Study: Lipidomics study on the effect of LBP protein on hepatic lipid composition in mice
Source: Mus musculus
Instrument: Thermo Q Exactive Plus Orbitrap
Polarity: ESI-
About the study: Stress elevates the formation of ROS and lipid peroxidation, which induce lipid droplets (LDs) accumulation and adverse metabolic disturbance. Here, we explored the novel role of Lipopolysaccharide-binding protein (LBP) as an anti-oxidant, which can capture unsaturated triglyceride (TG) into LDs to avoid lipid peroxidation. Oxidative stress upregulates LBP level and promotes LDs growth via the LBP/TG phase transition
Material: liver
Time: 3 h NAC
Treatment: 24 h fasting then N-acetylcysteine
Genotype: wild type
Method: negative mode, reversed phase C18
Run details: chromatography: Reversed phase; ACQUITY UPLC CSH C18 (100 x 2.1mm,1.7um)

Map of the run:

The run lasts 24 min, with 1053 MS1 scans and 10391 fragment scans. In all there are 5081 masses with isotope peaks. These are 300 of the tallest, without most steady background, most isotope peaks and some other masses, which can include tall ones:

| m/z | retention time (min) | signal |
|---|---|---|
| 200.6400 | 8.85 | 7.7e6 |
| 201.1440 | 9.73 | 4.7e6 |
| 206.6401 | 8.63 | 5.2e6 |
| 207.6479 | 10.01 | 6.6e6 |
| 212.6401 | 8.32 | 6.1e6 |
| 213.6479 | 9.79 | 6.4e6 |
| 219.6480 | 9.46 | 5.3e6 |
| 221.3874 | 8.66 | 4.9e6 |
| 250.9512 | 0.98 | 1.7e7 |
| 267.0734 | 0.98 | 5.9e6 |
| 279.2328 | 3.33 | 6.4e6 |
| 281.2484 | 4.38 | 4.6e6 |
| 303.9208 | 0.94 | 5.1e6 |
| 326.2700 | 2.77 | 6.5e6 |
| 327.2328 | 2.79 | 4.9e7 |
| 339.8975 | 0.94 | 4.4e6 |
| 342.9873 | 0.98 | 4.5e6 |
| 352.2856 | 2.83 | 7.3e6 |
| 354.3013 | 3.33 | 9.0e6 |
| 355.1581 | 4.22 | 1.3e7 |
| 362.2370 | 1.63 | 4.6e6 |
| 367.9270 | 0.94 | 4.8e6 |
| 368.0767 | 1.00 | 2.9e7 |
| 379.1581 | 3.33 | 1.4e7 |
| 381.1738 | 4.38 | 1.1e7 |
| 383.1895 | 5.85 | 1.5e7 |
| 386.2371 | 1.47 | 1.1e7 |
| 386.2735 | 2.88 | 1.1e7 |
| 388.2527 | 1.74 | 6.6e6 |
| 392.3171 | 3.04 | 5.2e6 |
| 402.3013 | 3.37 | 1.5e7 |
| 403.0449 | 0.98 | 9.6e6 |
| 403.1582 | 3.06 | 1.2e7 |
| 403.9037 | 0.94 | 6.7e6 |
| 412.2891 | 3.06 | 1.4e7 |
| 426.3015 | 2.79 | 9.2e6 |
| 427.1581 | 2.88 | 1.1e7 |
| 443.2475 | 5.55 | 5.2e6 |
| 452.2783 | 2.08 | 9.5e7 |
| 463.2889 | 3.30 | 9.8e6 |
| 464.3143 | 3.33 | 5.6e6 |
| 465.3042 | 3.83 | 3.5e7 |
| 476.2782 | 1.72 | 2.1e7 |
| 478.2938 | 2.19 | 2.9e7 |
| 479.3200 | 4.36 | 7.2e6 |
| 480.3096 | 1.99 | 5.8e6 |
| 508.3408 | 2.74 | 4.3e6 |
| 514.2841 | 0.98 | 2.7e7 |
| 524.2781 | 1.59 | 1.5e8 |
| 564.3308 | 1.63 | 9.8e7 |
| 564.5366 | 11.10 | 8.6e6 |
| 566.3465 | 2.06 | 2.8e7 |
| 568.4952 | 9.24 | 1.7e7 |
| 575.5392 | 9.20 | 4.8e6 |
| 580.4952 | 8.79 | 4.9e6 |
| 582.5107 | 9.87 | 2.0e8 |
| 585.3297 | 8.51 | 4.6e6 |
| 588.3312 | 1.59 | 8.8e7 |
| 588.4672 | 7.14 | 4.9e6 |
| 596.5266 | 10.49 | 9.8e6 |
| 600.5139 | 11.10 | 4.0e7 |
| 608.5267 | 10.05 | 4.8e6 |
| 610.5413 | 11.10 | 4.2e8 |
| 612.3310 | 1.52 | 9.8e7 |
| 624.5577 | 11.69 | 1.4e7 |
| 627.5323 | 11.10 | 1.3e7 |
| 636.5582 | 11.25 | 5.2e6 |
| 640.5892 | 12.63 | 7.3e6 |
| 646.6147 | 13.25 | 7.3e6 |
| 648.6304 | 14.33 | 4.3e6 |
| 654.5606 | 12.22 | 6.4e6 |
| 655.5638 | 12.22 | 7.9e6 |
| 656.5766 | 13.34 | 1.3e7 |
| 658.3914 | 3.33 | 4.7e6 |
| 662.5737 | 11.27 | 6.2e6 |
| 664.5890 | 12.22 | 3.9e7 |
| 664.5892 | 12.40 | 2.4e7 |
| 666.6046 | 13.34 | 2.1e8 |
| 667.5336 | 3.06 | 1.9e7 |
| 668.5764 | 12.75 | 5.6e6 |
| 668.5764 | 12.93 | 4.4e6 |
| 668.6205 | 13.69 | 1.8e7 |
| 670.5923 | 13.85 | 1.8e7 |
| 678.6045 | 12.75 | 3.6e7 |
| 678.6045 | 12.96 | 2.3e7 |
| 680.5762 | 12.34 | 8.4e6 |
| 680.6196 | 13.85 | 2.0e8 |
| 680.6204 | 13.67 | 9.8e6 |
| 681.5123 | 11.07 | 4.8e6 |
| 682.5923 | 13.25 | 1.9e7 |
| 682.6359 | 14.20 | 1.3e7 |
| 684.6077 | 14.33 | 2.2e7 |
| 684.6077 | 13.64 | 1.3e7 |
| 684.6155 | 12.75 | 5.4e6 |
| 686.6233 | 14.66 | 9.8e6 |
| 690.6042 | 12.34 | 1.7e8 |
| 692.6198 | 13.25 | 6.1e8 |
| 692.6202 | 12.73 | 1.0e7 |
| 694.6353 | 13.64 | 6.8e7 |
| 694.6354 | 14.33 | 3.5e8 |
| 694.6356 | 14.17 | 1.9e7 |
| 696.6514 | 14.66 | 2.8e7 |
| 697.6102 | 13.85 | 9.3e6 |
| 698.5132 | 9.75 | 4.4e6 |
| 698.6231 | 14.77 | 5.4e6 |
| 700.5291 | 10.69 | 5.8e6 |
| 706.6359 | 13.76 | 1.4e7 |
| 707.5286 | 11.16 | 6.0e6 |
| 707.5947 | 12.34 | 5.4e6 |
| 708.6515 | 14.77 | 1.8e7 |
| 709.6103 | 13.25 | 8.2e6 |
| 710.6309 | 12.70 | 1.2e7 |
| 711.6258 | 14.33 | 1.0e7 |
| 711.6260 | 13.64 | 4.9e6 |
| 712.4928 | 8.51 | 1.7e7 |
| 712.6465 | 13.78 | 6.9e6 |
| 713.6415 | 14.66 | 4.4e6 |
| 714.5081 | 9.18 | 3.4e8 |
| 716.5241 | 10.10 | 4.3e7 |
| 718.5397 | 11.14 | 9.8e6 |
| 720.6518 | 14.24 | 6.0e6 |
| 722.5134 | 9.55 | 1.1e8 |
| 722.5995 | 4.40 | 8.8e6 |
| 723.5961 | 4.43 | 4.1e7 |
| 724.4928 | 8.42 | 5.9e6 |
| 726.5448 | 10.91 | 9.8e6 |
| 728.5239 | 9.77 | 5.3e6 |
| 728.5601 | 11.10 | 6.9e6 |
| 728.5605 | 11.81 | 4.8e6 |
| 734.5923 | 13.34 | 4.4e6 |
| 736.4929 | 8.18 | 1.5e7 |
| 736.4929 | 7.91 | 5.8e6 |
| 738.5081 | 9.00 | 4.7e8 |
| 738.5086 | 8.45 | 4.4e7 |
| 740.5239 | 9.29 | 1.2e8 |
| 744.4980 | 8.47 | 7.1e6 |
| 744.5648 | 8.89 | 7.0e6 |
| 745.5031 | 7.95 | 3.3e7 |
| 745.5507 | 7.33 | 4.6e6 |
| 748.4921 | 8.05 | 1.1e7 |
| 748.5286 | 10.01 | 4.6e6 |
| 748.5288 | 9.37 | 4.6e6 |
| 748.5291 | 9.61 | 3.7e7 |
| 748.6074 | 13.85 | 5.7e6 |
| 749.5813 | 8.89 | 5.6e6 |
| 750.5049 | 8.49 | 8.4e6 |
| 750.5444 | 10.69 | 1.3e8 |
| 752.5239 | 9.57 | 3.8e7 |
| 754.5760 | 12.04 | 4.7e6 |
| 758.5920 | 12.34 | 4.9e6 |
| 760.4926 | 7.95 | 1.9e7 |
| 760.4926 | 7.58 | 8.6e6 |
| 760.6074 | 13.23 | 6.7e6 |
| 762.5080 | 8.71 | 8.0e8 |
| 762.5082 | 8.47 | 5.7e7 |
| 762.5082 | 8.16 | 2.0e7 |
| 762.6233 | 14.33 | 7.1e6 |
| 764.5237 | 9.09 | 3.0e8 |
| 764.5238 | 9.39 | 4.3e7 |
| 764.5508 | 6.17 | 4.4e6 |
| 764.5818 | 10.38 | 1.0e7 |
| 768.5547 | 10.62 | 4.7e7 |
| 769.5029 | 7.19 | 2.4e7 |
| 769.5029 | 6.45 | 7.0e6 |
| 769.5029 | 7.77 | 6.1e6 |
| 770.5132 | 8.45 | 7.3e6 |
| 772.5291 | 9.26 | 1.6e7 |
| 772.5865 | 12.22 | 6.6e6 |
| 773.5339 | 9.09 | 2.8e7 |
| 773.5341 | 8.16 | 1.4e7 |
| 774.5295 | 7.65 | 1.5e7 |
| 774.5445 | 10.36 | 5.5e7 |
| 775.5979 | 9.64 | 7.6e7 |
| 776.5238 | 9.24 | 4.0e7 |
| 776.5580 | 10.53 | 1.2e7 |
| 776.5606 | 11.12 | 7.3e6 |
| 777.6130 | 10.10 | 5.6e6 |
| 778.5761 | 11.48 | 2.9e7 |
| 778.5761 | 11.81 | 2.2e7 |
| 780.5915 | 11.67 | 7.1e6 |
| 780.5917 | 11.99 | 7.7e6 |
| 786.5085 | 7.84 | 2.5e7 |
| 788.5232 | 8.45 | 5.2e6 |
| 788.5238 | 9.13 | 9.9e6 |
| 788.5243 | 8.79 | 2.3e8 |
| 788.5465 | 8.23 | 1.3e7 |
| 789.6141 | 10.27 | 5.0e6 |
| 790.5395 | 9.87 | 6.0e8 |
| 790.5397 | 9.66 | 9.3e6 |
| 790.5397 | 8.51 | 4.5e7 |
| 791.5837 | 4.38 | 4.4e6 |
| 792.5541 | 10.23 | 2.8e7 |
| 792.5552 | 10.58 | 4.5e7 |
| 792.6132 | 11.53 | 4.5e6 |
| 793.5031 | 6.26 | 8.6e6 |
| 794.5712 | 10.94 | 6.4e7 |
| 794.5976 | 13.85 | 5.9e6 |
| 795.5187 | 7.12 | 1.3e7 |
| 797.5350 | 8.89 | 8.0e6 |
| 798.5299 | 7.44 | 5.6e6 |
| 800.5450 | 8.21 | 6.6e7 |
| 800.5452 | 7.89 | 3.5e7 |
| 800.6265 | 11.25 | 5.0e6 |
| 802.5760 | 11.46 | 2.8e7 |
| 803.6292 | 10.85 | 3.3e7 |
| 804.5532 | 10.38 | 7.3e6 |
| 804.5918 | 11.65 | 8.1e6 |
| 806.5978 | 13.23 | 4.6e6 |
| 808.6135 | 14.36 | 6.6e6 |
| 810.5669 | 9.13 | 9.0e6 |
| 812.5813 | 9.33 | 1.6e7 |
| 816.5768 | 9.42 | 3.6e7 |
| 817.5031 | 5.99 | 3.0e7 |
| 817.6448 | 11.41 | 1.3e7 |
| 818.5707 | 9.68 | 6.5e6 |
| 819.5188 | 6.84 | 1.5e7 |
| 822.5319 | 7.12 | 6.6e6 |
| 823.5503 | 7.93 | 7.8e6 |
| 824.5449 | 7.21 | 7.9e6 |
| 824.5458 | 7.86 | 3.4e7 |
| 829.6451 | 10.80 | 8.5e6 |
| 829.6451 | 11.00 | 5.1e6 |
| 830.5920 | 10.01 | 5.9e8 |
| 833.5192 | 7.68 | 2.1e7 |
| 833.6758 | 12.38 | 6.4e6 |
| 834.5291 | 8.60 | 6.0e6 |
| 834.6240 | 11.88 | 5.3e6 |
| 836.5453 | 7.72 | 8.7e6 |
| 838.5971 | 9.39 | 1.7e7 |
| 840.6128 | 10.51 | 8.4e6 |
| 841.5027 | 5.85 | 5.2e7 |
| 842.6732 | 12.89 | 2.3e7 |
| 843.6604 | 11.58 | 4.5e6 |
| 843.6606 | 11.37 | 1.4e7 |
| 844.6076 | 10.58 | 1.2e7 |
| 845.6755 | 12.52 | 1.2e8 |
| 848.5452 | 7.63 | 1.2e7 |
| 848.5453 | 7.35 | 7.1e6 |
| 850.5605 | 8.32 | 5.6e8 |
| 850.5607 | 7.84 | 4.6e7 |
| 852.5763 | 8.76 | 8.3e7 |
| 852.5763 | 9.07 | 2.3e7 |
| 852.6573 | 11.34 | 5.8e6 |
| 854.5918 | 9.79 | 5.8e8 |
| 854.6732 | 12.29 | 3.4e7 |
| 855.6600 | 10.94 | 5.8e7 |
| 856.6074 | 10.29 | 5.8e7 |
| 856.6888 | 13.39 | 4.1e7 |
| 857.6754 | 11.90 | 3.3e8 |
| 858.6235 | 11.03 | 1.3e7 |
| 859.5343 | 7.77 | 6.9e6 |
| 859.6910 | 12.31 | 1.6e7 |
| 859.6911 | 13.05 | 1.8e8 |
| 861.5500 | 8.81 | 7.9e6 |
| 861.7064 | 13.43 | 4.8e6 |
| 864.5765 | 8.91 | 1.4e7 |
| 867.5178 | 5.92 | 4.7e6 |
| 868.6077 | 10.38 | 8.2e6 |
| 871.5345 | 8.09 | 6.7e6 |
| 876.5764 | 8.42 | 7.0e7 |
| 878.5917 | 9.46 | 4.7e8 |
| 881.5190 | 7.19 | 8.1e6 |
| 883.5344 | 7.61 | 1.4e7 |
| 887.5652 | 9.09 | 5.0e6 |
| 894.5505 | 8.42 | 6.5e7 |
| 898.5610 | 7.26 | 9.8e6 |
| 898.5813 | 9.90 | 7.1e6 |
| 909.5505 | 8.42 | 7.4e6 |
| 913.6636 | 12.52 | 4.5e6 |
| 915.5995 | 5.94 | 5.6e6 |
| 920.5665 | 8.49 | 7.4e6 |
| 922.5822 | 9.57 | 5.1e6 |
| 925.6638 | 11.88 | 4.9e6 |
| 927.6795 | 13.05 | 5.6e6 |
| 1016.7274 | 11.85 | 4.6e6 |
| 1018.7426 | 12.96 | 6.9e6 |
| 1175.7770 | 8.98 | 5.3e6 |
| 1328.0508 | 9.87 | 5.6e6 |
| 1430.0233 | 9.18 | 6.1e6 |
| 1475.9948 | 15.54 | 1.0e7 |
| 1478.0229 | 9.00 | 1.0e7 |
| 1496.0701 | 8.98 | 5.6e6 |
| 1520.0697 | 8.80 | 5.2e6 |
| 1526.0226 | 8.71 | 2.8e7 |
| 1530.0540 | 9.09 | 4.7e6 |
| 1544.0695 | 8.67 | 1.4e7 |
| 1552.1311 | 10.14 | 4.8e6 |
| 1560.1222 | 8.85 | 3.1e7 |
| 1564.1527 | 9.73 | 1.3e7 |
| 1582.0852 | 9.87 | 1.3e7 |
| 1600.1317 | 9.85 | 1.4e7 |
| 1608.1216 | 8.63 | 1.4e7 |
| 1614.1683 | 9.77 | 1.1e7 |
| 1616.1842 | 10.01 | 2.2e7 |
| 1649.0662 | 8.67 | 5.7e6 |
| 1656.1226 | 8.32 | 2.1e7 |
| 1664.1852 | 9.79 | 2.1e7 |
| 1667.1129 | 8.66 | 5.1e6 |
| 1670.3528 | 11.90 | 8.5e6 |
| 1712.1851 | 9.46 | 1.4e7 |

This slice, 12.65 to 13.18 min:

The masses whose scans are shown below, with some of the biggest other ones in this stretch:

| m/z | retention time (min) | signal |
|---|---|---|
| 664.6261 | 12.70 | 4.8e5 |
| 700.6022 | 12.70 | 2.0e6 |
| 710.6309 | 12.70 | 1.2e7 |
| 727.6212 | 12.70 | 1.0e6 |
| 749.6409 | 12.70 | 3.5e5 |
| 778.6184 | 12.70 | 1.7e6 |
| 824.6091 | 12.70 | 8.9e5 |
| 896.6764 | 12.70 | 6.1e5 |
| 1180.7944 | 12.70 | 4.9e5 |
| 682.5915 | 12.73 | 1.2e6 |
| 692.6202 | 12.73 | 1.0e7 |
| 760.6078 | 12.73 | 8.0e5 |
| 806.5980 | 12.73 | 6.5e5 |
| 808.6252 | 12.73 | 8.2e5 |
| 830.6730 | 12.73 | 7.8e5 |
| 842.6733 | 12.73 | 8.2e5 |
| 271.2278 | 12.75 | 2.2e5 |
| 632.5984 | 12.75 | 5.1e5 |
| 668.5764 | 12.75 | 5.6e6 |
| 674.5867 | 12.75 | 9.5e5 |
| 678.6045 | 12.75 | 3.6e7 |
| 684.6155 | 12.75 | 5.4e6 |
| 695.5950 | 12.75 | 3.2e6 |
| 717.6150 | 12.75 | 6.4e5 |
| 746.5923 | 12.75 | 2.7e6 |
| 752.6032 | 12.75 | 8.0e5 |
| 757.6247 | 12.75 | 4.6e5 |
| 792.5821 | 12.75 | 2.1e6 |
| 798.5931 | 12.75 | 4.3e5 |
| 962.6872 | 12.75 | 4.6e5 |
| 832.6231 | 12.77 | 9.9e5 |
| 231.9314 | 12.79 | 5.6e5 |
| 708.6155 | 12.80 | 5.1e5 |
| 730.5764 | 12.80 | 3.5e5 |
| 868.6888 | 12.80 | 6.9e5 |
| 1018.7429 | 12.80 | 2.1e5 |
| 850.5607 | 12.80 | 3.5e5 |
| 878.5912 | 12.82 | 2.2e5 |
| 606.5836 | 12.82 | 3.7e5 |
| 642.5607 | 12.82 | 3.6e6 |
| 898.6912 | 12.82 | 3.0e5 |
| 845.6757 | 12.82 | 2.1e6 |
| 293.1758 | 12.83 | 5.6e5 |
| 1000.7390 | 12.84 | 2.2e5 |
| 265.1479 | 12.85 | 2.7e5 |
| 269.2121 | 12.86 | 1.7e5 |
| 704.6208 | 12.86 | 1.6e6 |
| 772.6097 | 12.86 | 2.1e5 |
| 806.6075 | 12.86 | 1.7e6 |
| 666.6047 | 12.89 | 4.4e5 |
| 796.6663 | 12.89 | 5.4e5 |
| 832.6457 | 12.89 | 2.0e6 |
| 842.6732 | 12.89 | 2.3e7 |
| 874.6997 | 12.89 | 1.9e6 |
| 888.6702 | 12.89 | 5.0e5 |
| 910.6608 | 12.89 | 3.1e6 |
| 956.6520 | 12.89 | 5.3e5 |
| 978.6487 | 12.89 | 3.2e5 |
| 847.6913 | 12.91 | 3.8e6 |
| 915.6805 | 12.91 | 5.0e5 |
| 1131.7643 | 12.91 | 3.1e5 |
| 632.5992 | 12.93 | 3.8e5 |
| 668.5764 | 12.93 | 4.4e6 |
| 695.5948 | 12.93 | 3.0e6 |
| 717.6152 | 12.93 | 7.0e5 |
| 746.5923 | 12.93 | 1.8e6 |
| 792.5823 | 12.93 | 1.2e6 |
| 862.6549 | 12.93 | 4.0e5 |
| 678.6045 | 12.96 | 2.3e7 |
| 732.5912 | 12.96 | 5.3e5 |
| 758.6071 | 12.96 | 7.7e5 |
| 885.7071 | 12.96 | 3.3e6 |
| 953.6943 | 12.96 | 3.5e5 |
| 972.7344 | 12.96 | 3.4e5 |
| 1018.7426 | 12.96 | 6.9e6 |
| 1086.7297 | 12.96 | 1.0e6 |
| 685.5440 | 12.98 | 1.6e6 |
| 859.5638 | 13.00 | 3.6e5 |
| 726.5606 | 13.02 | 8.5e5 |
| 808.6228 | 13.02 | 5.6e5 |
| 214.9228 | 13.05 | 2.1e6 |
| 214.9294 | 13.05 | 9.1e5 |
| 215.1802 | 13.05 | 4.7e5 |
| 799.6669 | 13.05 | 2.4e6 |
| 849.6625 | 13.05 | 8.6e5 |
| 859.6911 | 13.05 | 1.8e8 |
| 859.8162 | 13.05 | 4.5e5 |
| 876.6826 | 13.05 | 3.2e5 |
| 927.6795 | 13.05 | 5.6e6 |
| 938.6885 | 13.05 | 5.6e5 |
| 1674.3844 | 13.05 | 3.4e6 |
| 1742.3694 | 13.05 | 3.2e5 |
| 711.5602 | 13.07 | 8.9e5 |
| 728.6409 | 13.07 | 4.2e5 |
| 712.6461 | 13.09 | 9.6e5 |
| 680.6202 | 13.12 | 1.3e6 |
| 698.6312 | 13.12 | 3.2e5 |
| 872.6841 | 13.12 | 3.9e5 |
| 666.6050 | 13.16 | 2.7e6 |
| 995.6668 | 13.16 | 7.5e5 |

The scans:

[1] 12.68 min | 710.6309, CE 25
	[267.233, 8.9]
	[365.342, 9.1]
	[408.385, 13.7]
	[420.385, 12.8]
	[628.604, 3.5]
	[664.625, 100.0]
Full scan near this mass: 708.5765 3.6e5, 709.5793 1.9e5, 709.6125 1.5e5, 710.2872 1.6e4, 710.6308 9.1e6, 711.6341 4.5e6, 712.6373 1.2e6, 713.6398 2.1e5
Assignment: Ion formula C43H84NO6-; adduct and structure open.
Peaks:
  m/z 267.233 C17H31O2-
  m/z 365.342 C24H45O2-
  m/z 408.385 C26H50NO2-
  m/z 420.385 C27H50NO2-
  m/z 664.625 C42H82NO4- (CH2O2 lost)

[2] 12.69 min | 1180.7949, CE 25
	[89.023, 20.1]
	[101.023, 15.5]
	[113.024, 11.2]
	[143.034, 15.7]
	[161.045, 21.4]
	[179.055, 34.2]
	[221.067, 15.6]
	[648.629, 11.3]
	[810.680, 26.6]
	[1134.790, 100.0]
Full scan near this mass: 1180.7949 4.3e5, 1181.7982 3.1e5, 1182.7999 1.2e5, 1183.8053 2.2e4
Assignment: Ion formula C61H114NO20-; adduct and structure open.
Peaks:
  m/z 113.024 C5H5O3-
  m/z 143.034 C6H7O4-
  m/z 161.045 C6H9O5-
  m/z 179.055 C6H11O6-
  m/z 221.067 C8H13O7-
  m/z 810.680 C48H92NO8-
  m/z 1134.790 C60H112NO18- (CH2O2 lost)

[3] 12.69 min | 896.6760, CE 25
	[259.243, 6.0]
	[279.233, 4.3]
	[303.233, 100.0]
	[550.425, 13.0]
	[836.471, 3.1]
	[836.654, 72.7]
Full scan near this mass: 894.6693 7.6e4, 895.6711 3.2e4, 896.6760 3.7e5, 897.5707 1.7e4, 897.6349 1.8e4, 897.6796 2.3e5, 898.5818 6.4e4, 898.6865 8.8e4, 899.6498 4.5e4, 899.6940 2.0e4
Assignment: Likely the lipid PC O-42:4 (C50H94NO7P, [M+HCOO]-).
Peaks:
  m/z 259.243 C19H31-
  m/z 279.233 C18H31O2-
  m/z 303.233 C20H31O2-
  m/z 550.425 C29H61NO6P-
  m/z 836.654 C49H91NO7P- (C2H4O2 lost)

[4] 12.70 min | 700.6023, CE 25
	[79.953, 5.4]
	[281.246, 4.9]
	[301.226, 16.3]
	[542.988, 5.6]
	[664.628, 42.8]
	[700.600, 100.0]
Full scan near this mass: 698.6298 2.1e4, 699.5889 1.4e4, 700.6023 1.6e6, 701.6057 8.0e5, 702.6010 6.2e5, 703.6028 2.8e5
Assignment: Comes out with scan 1, and the two masses fit one molecule, C42H83NO4, as [M+HCOO]- there and [M+Cl]- here. So this ion is probably C42H83ClNO4-.

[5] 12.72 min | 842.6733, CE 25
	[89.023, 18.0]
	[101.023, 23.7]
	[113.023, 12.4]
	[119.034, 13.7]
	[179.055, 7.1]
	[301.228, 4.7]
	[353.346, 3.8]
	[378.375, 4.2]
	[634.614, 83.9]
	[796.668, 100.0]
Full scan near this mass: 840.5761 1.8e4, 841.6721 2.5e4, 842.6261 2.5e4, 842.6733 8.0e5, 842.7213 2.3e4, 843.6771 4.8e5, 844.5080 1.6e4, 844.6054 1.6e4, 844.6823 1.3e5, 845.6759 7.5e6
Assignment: Ion formula C48H92NO10-; adduct and structure open.
Peaks:
  m/z 101.023 C4H5O3-
  m/z 113.023 C5H5O3-
  m/z 179.055 C6H11O6-
  m/z 378.375 C25H48NO-
  m/z 634.614 C41H80NO3-
  m/z 796.668 C47H90NO8- (CH2O2 lost)

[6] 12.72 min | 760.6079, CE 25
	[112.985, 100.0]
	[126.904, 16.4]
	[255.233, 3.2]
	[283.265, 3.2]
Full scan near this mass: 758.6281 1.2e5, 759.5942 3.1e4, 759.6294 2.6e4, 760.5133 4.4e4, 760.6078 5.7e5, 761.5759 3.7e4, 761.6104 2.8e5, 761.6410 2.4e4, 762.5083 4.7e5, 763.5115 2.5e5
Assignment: Ion formula probably C44H83NNaO7-. Another ion of the same compound would help confirm this.
Peaks:
  m/z 112.985 C2H2NaO4-

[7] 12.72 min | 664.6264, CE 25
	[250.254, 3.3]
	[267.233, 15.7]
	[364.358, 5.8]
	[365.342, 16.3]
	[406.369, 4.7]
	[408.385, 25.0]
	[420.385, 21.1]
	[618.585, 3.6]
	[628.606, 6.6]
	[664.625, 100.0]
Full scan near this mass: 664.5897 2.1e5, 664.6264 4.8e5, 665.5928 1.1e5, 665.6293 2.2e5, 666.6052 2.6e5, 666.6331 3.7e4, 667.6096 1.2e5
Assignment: Appears at about the same time as scan 1, and the two masses fit one molecule, C42H83NO4, as [M+HCOO]- there and [M-H]- here. That would make the ion C42H82NO4-.
Peaks:
  m/z 250.254 C17H32N-
  m/z 267.233 C17H31O2-
  m/z 364.358 C24H46NO-
  m/z 365.342 C24H45O2-
  m/z 406.369 C26H48NO2-
  m/z 408.385 C26H50NO2-
  m/z 420.385 C27H50NO2-
  m/z 664.625 C42H82NO4- (precursor)

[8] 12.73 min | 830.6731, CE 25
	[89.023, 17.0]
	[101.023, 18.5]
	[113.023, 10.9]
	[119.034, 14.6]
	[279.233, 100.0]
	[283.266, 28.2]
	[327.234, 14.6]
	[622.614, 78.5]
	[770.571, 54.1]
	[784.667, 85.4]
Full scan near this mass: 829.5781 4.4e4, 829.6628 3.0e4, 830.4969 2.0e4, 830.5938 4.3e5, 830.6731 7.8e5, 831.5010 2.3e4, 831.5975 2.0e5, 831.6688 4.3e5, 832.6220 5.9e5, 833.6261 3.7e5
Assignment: Ion formula C47H92NO10-; adduct and structure open.
Peaks:
  m/z 101.023 C4H5O3-
  m/z 113.023 C5H5O3-
  m/z 119.034 C4H7O4-
  m/z 279.233 C18H31O2-
  m/z 622.614 C40H80NO3-
  m/z 784.667 C46H90NO8- (CH2O2 lost)

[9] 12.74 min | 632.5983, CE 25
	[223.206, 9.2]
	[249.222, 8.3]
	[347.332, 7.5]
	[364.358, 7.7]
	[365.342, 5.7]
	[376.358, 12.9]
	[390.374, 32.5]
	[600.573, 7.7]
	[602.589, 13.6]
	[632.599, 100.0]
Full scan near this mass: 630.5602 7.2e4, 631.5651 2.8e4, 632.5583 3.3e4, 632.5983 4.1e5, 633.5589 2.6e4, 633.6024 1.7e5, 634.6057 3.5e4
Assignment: Ion formula C41H78NO3-; adduct and structure open.
Peaks:
  m/z 223.206 C15H27O-
  m/z 249.222 C17H29O-
  m/z 347.332 C24H43O-
  m/z 364.358 C24H46NO-
  m/z 365.342 C24H45O2-
  m/z 376.358 C25H46NO-
  m/z 390.374 C26H48NO-
  m/z 600.573 C40H74NO2- (CH4O lost)
  m/z 602.589 C40H76NO2- (CH2O lost)
  m/z 632.599 C41H78NO3- (precursor)

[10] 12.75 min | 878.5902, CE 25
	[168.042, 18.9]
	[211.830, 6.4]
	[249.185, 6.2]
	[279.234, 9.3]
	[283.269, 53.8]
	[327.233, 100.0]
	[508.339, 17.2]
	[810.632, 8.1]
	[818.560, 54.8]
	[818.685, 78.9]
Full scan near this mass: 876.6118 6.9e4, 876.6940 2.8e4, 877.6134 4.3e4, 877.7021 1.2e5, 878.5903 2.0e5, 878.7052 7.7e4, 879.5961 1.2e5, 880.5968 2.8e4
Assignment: Ion formula C49H85NO10P-; adduct and structure open. A better scan would help confirm this. Much of the strong signal is not assigned to this ion.

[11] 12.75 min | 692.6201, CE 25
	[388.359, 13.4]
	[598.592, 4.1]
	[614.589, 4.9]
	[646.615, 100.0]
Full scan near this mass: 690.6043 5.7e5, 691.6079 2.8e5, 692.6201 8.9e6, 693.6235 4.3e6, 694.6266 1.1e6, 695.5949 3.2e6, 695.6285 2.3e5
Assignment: Ion formula C43H82NO5-; adduct and structure open.
Peaks:
  m/z 388.359 C26H46NO-
  m/z 598.592 C41H76NO- (C2H6O4 lost)
  m/z 614.589 C41H76NO2- (C2H6O3 lost)
  m/z 646.615 C42H80NO3- (CH2O2 lost)

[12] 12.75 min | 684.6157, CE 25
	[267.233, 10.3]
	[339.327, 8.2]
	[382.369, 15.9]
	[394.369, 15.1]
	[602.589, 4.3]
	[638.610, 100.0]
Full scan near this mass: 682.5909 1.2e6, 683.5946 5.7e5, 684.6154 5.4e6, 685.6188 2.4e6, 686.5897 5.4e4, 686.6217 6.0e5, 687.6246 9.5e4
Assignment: Ion formula C41H82NO6-; adduct and structure open.
Peaks:
  m/z 267.233 C17H31O2-
  m/z 339.327 C22H43O2-
  m/z 382.369 C24H48NO2-
  m/z 394.369 C25H48NO2-
  m/z 602.589 C40H76NO2-
  m/z 638.610 C40H80NO4- (CH2O2 lost)

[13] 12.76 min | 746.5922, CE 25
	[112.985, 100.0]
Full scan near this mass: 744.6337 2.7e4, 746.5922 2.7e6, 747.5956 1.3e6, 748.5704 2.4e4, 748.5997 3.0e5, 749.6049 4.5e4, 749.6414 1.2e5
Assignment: Elutes with scan 9, and together they fit one molecule, C41H79NO3, as [M-H]- there and [M+CF3COO]- here. Without that clue: Ion formula C43H81NNaO7-; adduct and structure open. Another ion of the same compound would help confirm this.
Peaks:
  m/z 112.985 C2H2NaO4-

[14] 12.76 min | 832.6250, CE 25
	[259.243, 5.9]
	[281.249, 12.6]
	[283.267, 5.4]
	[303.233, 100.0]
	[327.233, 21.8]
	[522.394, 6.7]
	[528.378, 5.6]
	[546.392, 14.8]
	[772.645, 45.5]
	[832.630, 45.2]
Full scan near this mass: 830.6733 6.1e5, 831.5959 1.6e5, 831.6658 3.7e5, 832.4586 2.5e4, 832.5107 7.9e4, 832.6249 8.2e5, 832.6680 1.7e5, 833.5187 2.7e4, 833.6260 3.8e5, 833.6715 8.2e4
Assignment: C49H87NO7P-; most likely C49H88NO7P as [M-H]-. No structure assigned.
Peaks:
  m/z 259.243 C19H31-
  m/z 281.249 C18H33O2-
  m/z 303.233 C20H31O2-
  m/z 327.233 C22H31O2-
  m/z 522.394 C34H52NO3-
  m/z 546.392 C29H57NO6P-
  m/z 832.630 C49H87NO7P- (precursor)

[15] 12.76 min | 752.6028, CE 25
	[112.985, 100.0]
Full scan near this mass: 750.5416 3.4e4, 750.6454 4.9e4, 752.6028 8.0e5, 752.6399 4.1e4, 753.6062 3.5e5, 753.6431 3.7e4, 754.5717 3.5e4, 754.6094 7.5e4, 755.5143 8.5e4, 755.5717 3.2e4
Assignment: Elutes with scan 12, and together they fit one molecule, C40H81NO4, as [M+HCOO]- there and [M+HCOO+HCOONa]- here. The ion is then C42H83NNaO8-.
Peaks:
  m/z 112.985 C2H2NaO4-

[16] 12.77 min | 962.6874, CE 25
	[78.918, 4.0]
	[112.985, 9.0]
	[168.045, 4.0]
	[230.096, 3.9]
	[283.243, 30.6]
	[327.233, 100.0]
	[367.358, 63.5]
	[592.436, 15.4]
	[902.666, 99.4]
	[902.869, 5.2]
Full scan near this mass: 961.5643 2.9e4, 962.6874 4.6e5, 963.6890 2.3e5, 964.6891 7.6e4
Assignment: The fragments point to phosphatidylcholine: PC 22:6_24:0, C54H96NO8P, [M+HCOO]-.
Peaks:
  m/z 168.045 C11H6NO-
  m/z 283.243 C21H31-
  m/z 327.233 C22H31O2-
  m/z 367.358 C24H47O2-
  m/z 592.436 C38H58NO4-
  m/z 902.666 C53H93NO8P- (C2H4O2 lost)

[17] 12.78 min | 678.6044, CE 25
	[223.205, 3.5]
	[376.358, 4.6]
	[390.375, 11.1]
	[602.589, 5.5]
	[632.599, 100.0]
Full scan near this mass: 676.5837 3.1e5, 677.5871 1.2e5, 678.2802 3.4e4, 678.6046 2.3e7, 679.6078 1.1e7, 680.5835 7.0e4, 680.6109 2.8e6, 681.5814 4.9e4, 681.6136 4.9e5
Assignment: Elutes with scan 9, and the two masses fit one molecule, C41H79NO3, as [M-H]- there and [M+HCOO]- here. The ion is then C42H80NO5-.
Peaks:
  m/z 376.358 C25H46NO-
  m/z 390.375 C26H48NO-
  m/z 602.589 C40H76NO2- (C2H4O3 lost)
  m/z 632.599 C41H78NO3- (CH2O2 lost)

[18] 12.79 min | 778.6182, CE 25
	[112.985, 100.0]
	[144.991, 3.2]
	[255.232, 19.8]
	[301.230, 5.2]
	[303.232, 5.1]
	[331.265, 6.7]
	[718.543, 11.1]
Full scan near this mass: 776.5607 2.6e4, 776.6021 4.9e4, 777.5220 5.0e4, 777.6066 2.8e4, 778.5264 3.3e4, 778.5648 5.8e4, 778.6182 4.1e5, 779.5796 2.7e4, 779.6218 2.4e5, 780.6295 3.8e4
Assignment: Appears at about the same time as scan 1, and the two masses fit one molecule, C42H83NO4, as [M+HCOO]- there and [M+HCOO+HCOONa]- here. That would make the ion C44H85NNaO8-.

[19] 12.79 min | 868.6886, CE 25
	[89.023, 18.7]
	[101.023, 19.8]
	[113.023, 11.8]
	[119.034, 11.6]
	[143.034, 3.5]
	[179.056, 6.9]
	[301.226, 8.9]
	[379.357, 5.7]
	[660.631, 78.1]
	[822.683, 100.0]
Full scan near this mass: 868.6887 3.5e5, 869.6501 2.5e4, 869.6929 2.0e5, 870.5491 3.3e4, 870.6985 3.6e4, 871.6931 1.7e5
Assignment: Ion formula C50H94NO10-; adduct and structure open.
Peaks:
  m/z 101.023 C4H5O3-
  m/z 179.056 C6H11O6-
  m/z 379.357 C25H47O2-
  m/z 660.631 C43H82NO3-
  m/z 822.683 C49H92NO8- (CH2O2 lost)

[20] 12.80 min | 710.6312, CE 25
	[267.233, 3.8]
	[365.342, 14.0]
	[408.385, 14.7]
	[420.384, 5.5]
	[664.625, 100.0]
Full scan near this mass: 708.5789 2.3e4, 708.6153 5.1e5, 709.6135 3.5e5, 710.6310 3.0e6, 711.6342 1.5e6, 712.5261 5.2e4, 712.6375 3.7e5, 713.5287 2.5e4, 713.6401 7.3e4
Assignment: Ion formula C43H84NO6-; adduct and structure open.
Peaks:
  m/z 365.342 C24H45O2-
  m/z 408.385 C26H50NO2-
  m/z 420.384 C27H50NO2-
  m/z 664.625 C42H82NO4- (CH2O2 lost)

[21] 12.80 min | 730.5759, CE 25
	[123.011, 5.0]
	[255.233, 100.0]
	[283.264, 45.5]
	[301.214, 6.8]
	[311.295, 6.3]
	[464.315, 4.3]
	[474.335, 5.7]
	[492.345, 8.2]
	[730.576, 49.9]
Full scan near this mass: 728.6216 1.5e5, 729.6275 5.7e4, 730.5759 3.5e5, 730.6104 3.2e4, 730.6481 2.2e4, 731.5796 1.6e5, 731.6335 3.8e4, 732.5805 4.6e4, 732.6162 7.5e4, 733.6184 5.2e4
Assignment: Ion formula C41H81NO7P-; adduct and structure open. Likely class: Glycerophospholipids.
Peaks:
  m/z 255.233 C16H31O2-
  m/z 283.264 C18H35O2-
  m/z 311.295 C20H39O2-
  m/z 464.315 C23H47NO6P-
  m/z 474.335 C25H49NO5P-
  m/z 492.345 C25H51NO6P-
  m/z 730.576 C41H81NO7P- (precursor)

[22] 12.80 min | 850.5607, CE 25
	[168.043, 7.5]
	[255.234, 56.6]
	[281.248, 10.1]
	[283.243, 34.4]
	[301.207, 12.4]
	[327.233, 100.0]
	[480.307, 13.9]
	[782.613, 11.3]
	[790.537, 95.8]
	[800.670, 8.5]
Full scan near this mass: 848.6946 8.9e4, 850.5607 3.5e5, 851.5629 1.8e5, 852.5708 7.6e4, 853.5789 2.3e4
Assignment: Lipid: PC 16:0_22:6 (C46H80NO8P, [M+HCOO]-). Double-bond positions are not determined.
Peaks:
  m/z 168.043 C4H11NO4P-
  m/z 255.234 C16H31O2-
  m/z 281.248 C18H33O2-
  m/z 283.243 C21H31-
  m/z 327.233 C22H31O2-
  m/z 790.537 C45H77NO8P- (C2H4O2 lost)

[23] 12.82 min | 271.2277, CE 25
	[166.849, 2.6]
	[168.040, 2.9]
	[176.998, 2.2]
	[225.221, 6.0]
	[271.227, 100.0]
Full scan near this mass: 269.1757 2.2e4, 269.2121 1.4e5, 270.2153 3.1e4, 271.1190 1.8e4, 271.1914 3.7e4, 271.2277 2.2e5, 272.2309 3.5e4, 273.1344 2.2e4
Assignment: Ion formula probably C16H31O3-.

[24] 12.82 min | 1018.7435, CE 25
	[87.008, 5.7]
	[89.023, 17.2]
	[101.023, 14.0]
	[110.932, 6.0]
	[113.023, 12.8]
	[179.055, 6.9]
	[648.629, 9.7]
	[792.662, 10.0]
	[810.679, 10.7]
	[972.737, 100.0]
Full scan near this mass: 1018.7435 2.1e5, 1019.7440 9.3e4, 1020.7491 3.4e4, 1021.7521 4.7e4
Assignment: Ion formula C55H104NO15-; adduct and structure open.
Peaks:
  m/z 87.008 C3H3O3-
  m/z 179.055 C6H11O6-
  m/z 648.629 C42H82NO3-
  m/z 972.737 C54H102NO13- (CH2O2 lost)

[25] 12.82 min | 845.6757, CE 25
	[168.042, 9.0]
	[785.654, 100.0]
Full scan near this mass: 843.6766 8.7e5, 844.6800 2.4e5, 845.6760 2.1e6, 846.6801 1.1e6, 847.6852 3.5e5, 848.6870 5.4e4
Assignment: C47H94N2O8P-; most likely C46H93N2O6P as [M+HCOO]-. No structure assigned.
Peaks:
  m/z 168.042 C4H11NO4P-
  m/z 785.654 C45H90N2O6P- (C2H4O2 lost)

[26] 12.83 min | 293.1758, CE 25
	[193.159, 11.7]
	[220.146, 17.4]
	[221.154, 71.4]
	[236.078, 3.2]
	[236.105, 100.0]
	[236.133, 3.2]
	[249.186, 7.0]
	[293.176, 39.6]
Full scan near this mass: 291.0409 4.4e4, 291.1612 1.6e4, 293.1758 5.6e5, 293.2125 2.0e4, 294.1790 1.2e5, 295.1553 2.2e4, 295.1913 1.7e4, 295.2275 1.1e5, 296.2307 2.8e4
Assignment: Ion formula C17H25O4-; adduct and structure open.
Peaks:
  m/z 193.159 C13H21O-
  m/z 220.146 C14H20O2-•
  m/z 221.154 C14H21O2- (C3H4O2 lost)
  m/z 236.105 C13H16O4-•
  m/z 249.186 C16H25O2- (CO2 lost)
  m/z 293.176 C17H25O4- (precursor)

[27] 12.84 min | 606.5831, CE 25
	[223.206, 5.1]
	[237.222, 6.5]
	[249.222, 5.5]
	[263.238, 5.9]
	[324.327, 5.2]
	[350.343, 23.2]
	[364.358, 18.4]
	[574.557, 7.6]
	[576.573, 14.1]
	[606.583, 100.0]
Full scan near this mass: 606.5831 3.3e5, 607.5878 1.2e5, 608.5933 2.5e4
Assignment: Ion formula C39H76NO3-; adduct and structure open.
Peaks:
  m/z 223.206 C15H27O-
  m/z 237.222 C16H29O-
  m/z 249.222 C17H29O-
  m/z 263.238 C18H31O-
  m/z 324.327 C21H42NO-
  m/z 350.343 C23H44NO-
  m/z 364.358 C24H46NO-
  m/z 574.557 C38H72NO2- (CH4O lost)
  m/z 576.573 C38H74NO2- (CH2O lost)
  m/z 606.583 C39H76NO3- (precursor)

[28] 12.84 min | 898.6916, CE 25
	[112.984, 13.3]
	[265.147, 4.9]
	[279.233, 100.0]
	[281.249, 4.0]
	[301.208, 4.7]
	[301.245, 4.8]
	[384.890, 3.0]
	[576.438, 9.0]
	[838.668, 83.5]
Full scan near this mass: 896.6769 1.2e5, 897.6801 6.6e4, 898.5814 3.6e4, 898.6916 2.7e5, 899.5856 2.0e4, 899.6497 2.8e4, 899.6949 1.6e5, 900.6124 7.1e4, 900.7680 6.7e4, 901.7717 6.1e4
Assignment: Ion formula probably C51H97NO9P-.
Peaks:
  m/z 279.233 C18H31O2-
  m/z 281.249 C18H33O2-
  m/z 576.438 C31H63NO6P-
  m/z 838.668 C49H93NO7P- (C2H4O2 lost)

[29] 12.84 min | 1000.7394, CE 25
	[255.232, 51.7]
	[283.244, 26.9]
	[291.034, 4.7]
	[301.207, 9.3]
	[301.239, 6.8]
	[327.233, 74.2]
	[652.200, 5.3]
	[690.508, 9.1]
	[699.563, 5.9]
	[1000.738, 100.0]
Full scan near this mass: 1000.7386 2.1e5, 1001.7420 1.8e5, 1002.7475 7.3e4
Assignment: Tentatively CCC=CCC=CCC=CCC=CCC=CCC=CCCC(=O)OC(COC(=O)CCCCCCCCCCCCCCC)COP(=O)(O)OCCNC(=O)CCCCCCCCCCCCCCC or a related isomer (C59H104NO9P, [M-H]-).
Peaks:
  m/z 255.232 C16H31O2-
  m/z 283.244 C21H31-
  m/z 327.233 C22H31O2-
  m/z 1000.738 C59H103NO9P- (precursor)

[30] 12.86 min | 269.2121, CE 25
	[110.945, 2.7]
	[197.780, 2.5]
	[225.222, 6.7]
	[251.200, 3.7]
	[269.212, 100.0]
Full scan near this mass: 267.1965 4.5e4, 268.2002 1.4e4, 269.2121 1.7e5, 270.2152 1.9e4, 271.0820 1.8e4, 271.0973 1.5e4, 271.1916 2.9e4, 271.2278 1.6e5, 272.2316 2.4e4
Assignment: Ion formula C16H29O3-; adduct and structure open.

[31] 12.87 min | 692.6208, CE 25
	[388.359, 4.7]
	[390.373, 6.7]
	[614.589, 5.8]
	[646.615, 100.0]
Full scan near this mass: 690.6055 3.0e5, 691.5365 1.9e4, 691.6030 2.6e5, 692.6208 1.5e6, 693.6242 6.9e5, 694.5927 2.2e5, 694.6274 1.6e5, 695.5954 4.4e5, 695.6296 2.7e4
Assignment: Ion formula C43H82NO5-; adduct and structure open.
Peaks:
  m/z 388.359 C26H46NO-
  m/z 390.373 C26H48NO-
  m/z 614.589 C41H76NO2- (C2H6O3 lost)
  m/z 646.615 C42H80NO3- (CH2O2 lost)

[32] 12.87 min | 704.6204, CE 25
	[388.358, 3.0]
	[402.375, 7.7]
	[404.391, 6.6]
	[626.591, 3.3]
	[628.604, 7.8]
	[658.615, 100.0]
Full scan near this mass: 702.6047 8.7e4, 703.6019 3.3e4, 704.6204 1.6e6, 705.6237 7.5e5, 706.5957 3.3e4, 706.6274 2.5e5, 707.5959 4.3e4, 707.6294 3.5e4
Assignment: Ion formula C44H82NO5-; adduct and structure open.
Peaks:
  m/z 628.604 C42H78NO2- (C2H4O3 lost)
  m/z 658.615 C43H80NO3- (CH2O2 lost)

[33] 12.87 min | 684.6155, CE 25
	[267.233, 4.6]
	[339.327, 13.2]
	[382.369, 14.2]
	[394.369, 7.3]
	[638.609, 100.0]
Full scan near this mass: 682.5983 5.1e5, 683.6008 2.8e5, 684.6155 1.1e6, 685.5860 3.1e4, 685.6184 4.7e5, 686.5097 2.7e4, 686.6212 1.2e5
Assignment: Ion formula C41H82NO6-; adduct and structure open. Likely class: Sphingolipids.
Peaks:
  m/z 267.233 C17H31O2-
  m/z 339.327 C22H43O2-
  m/z 382.369 C24H48NO2-
  m/z 394.369 C25H48NO2-
  m/z 638.609 C40H80NO4- (CH2O2 lost)

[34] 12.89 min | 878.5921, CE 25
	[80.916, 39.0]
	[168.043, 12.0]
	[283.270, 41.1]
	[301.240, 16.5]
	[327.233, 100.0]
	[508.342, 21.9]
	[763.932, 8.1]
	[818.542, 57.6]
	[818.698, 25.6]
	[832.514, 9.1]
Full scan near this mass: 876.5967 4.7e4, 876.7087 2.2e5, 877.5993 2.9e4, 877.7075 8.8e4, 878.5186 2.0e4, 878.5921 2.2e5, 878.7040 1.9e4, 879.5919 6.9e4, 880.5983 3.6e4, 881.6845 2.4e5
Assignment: C49H85NO10P-; most likely C48H84NO8P as [M+HCOO]-. No structure assigned.

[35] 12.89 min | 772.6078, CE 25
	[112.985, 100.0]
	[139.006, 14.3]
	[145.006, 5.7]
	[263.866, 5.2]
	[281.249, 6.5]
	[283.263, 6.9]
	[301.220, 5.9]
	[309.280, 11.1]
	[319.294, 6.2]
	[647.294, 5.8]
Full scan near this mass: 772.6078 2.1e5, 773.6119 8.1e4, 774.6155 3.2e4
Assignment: Ion formula probably C45H83NNaO7-. Another ion of the same compound would help confirm this.
Peaks:
  m/z 112.985 C2H2NaO4-
  m/z 281.249 C18H33O2-
  m/z 283.263 C18H35O2-
  m/z 309.280 C20H37O2-

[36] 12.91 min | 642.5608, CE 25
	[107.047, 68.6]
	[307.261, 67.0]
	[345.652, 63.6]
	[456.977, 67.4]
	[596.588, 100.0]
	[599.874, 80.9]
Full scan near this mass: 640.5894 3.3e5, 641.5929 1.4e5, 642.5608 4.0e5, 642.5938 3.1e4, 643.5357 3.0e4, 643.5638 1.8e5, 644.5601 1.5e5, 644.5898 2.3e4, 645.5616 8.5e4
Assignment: Reads as inorganic or metal-containing ion.

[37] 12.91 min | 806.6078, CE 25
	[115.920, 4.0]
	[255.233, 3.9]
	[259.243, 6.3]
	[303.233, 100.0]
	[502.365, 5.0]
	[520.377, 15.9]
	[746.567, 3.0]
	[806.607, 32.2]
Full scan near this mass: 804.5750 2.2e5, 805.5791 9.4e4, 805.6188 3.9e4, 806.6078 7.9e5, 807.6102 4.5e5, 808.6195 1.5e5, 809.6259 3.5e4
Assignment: Ion formula probably C47H85NO7P-.
Peaks:
  m/z 259.243 C19H31-
  m/z 303.233 C20H31O2-
  m/z 502.365 C27H53NO5P-
  m/z 520.377 C27H55NO6P-
  m/z 806.607 C47H85NO7P- (precursor)

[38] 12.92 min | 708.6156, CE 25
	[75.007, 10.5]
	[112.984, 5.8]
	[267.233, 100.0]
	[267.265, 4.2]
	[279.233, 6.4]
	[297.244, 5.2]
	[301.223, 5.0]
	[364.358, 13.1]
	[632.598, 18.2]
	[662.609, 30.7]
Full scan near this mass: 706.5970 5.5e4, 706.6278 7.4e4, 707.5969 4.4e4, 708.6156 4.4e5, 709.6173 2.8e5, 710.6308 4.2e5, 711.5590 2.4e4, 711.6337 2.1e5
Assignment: Ion formula C43H82NO6-; adduct and structure open.
Peaks:
  m/z 267.233 C17H31O2-
  m/z 279.233 C18H31O2-
  m/z 364.358 C24H46NO-
  m/z 632.598 C41H78NO3- (C2H4O3 lost)
  m/z 662.609 C42H80NO4- (CH2O2 lost)

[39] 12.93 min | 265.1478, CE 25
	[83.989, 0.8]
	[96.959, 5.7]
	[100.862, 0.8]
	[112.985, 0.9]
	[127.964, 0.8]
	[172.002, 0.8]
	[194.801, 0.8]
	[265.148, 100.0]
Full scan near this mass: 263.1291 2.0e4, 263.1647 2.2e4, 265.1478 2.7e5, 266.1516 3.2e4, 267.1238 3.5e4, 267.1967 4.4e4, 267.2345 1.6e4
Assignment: Ion formula C12H25O4S-; adduct and structure open. A better scan would help confirm this.

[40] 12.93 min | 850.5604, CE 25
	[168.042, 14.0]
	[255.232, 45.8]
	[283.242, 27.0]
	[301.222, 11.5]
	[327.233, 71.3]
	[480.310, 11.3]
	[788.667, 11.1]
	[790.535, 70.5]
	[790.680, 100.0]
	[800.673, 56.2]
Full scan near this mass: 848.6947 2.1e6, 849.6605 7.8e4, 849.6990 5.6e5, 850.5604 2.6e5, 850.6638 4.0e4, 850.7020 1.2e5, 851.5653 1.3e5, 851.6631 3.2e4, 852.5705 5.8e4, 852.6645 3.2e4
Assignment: Level 3: PC 16:0_22:6 | C46H80NO8P | [M+HCOO]-.
Peaks:
  m/z 168.042 C4H11NO4P-
  m/z 255.232 C16H31O2-
  m/z 283.242 C21H31-
  m/z 327.233 C22H31O2-
  m/z 480.310 C23H47NO7P-

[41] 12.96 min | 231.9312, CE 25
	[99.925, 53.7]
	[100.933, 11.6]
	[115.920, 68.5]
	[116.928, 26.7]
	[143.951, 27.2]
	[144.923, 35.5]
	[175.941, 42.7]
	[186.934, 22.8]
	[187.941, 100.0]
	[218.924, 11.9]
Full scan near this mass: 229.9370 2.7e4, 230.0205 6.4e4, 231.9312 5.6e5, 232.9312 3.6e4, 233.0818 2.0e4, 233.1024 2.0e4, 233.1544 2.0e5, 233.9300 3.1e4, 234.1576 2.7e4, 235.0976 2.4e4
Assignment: Reads as inorganic or metal-containing ion.

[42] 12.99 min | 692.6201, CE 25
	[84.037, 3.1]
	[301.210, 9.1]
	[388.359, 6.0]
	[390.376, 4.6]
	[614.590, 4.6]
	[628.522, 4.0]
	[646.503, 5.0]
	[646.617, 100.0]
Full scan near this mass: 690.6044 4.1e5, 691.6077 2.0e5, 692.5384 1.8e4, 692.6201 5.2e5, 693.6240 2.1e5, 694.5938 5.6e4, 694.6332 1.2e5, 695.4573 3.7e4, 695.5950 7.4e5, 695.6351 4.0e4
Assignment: Ion formula C43H82NO5-; adduct and structure open. A better scan would help confirm this.

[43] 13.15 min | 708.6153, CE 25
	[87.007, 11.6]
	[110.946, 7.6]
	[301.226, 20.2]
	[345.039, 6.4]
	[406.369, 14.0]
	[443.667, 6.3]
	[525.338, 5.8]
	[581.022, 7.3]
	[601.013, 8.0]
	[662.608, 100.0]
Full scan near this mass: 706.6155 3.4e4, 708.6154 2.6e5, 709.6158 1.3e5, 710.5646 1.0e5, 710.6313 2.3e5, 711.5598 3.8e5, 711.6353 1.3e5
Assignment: Ion formula probably C43H82NO6-.
Peaks:
  m/z 406.369 C26H48NO2-
  m/z 662.608 C42H80NO4- (CH2O2 lost)

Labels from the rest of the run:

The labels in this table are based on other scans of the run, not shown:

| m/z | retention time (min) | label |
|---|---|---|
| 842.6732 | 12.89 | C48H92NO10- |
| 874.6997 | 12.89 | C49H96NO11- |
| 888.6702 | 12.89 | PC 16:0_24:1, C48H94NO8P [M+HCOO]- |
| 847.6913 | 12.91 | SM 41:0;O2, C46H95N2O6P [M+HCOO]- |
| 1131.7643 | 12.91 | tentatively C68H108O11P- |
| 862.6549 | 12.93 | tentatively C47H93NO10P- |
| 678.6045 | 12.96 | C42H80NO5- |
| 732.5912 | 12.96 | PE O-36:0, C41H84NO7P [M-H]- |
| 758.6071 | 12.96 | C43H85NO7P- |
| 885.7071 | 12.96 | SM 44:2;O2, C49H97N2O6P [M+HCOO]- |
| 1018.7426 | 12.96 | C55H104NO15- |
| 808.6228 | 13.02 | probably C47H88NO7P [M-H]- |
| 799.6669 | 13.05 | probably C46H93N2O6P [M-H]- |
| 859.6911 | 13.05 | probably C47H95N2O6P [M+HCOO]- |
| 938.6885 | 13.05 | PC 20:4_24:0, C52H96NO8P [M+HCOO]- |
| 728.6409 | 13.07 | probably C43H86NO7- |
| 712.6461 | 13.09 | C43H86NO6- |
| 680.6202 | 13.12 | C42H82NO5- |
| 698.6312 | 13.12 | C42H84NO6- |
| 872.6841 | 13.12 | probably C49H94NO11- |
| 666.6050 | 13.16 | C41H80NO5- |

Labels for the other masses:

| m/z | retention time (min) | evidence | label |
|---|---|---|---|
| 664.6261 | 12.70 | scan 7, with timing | probably [M-H]- of the molecule that gives 710.6309 (C42H83NO4) |
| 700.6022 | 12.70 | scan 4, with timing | probably [M+Cl]- of the molecule that gives 710.6309 (C42H83NO4) |
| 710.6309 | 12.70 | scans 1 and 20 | C43H84NO6-, which with 664.6261, 700.6022, 727.6212 and 778.6184 fits [M+HCOO]- of C42H83NO4 |
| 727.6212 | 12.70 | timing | probably [M+NO3]- of the molecule that gives 710.6309 (C42H83NO4) |
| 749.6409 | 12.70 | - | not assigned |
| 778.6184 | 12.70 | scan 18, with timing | probably [M+HCOO+HCOONa]- of the molecule that gives 710.6309 (C42H83NO4) |
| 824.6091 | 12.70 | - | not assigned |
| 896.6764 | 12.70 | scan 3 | likely PC O-42:4, C50H94NO7P [M+HCOO]- |
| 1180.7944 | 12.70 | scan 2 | C61H114NO20- |
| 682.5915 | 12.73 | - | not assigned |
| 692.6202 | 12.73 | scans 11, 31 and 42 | C43H82NO5- |
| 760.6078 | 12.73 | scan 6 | tentatively C44H83NNaO7- |
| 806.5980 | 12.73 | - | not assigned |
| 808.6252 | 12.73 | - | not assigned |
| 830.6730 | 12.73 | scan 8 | C47H92NO10- |
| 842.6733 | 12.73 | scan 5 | C48H92NO10- |
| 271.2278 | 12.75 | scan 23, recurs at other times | tentatively C16H31O3- (perhaps background, or a peak's tail) |
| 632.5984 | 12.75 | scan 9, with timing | probably [M-H]- of the molecule that gives 678.6045 (C41H79NO3) |
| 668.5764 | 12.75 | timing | probably [M+Cl]- of the molecule that gives 678.6045 (C41H79NO3) |
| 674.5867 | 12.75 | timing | probably [M+Cl]- of the molecule that gives 684.6155 (C40H81NO4) |
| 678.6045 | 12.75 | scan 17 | C42H80NO5-, which with 632.5984, 668.5764, 695.5950 and 746.5923 fits [M+HCOO]- of C41H79NO3 |
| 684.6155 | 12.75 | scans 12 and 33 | C41H82NO6-, which with 674.5867 and 752.6032 fits [M+HCOO]- of C40H81NO4 |
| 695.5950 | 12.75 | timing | probably [M+NO3]- of the molecule that gives 678.6045 (C41H79NO3) |
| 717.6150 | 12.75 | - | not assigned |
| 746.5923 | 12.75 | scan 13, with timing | probably [M+HCOO+HCOONa]- of the molecule that gives 678.6045 (C41H79NO3) |
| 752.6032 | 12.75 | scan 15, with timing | probably [M+HCOO+HCOONa]- of the molecule that gives 684.6155 (C40H81NO4) |
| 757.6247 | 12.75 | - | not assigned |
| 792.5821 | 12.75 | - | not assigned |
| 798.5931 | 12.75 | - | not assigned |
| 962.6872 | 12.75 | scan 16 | PC 22:6_24:0, C54H96NO8P [M+HCOO]- |
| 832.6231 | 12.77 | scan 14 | probably C49H88NO7P [M-H]- |
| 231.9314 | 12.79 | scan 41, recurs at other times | probably an inorganic or metal-containing ion (perhaps background, or a peak's tail) |
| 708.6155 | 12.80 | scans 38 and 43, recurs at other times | C43H82NO6- (perhaps background, or a peak's tail) |
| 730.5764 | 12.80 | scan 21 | C41H81NO7P- |
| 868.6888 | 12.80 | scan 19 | C50H94NO10- |
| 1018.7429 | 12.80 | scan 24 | C55H104NO15- |
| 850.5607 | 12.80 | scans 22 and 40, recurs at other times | PC 16:0_22:6, C46H80NO8P [M+HCOO]- (perhaps background, or a peak's tail) |
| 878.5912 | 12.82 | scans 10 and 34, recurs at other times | probably C48H84NO8P [M+HCOO]- (perhaps background, or a peak's tail) |
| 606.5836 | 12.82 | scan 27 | C39H76NO3- |
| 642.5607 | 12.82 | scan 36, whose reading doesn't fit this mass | not assigned |
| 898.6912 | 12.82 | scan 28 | tentatively C51H97NO9P- |
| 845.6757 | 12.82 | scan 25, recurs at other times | probably C46H93N2O6P [M+HCOO]- (perhaps background, or a peak's tail) |
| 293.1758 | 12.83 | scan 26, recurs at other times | C17H25O4- (perhaps background, or a peak's tail) |
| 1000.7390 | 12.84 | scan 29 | tentatively CCC=CCC=CCC=CCC=CCC=CCC=CCCC(=O)OC(COC(=O)CCCCCCCCCCCCCCC)COP(=O)(O)OCCNC(=O)CCCCCCCCCCCCCCC or an isomer, C59H104NO9P [M-H]- |
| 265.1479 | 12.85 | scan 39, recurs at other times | probably C12H25O4S- (perhaps background, or a peak's tail) |
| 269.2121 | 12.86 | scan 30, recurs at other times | probably C16H29O3- (perhaps background, or a peak's tail) |
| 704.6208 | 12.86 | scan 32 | C44H82NO5- |
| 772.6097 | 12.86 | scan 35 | tentatively C45H83NNaO7- |
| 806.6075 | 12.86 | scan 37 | tentatively C47H85NO7P- |
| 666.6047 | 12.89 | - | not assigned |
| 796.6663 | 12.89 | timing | probably [M-H]- of the molecule that gives 842.6732 (C47H91NO8) |
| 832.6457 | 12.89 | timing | probably [M+Cl]- of the molecule that gives 842.6732 (C47H91NO8) |
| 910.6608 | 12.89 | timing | probably [M+HCOO+HCOONa]- of the molecule that gives 842.6732 (C47H91NO8) |
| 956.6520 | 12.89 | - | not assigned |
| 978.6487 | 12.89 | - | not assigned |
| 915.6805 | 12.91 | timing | probably [M+HCOO+HCOONa]- of the molecule that gives 847.6913 (SM 41:0;O2) |
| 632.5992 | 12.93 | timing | probably [M-H]- of the molecule that gives 678.6045 (C41H79NO3) |
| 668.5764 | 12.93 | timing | probably [M+Cl]- of the molecule that gives 678.6045 (C41H79NO3) |
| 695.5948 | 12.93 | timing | probably [M+NO3]- of the molecule that gives 678.6045 (C41H79NO3) |
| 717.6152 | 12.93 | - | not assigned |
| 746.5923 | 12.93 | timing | probably [M+HCOO+HCOONa]- of the molecule that gives 678.6045 (C41H79NO3) |
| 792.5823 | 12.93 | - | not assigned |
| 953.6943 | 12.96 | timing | probably [M+HCOO+HCOONa]- of the molecule that gives 885.7071 (SM 44:2;O2) |
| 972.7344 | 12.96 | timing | probably [M-H]- of the molecule that gives 1018.7426 (C54H103NO13) |
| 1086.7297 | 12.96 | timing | probably [M+HCOO+HCOONa]- of the molecule that gives 1018.7426 (C54H103NO13) |
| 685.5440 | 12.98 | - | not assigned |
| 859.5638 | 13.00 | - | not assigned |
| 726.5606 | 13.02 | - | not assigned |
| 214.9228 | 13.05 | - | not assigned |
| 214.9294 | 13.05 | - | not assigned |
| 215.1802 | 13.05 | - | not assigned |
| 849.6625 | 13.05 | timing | probably [M+Cl]- of the molecule that gives 859.6911 (C47H95N2O6P) |
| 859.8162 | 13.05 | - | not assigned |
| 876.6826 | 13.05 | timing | probably [M+NO3]- of the molecule that gives 859.6911 (C47H95N2O6P) |
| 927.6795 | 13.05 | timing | probably [M+HCOO+HCOONa]- of the molecule that gives 859.6911 (C47H95N2O6P) |
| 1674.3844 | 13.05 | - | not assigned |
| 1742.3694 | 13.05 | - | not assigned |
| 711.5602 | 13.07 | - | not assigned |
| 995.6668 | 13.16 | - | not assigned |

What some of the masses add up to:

- At 12.70 min, 5 masses probably come from one molecule, C42H83NO4: 710.6309 [M+HCOO]-, 664.6261 [M-H]-, 700.6022 [M+Cl]-, 727.6212 [M+NO3]- and 778.6184 [M+HCOO+HCOONa]-.
- At 12.75 min, 5 masses probably come from one molecule, C41H79NO3: 678.6045 [M+HCOO]-, 632.5984 [M-H]-, 668.5764 [M+Cl]-, 695.5950 [M+NO3]- and 746.5923 [M+HCOO+HCOONa]-.
- At 12.75 min, 3 masses probably come from one molecule, C40H81NO4: 684.6155 [M+HCOO]-, 674.5867 [M+Cl]- and 752.6032 [M+HCOO+HCOONa]-.
- At 12.89 min, 4 masses probably come from one molecule, C47H91NO8: 842.6732 [M+HCOO]-, 796.6663 [M-H]-, 832.6457 [M+Cl]- and 910.6608 [M+HCOO+HCOONa]-.
- At 12.91 min, 2 masses probably come from one molecule, SM 41:0;O2 (C46H95N2O6P): 847.6913 [M+HCOO]- and 915.6805 [M+HCOO+HCOONa]-.
- At 12.96 min, 2 masses probably come from one molecule, SM 44:2;O2 (C49H97N2O6P): 885.7071 [M+HCOO]- and 953.6943 [M+HCOO+HCOONa]-.
- At 12.96 min, 5 masses probably come from one molecule, C41H79NO3: 678.6045 [M+HCOO]-, 632.5992 [M-H]-, 668.5764 [M+Cl]-, 695.5948 [M+NO3]- and 746.5923 [M+HCOO+HCOONa]-.
- At 12.96 min, 3 masses probably come from one molecule, C54H103NO13: 1018.7426 [M+HCOO]-, 972.7344 [M-H]- and 1086.7297 [M+HCOO+HCOONa]-.
- At 13.05 min, 4 masses probably come from one molecule, C47H95N2O6P: 859.6911 [M+HCOO]-, 849.6625 [M+Cl]-, 876.6826 [M+NO3]- and 927.6795 [M+HCOO+HCOONa]-.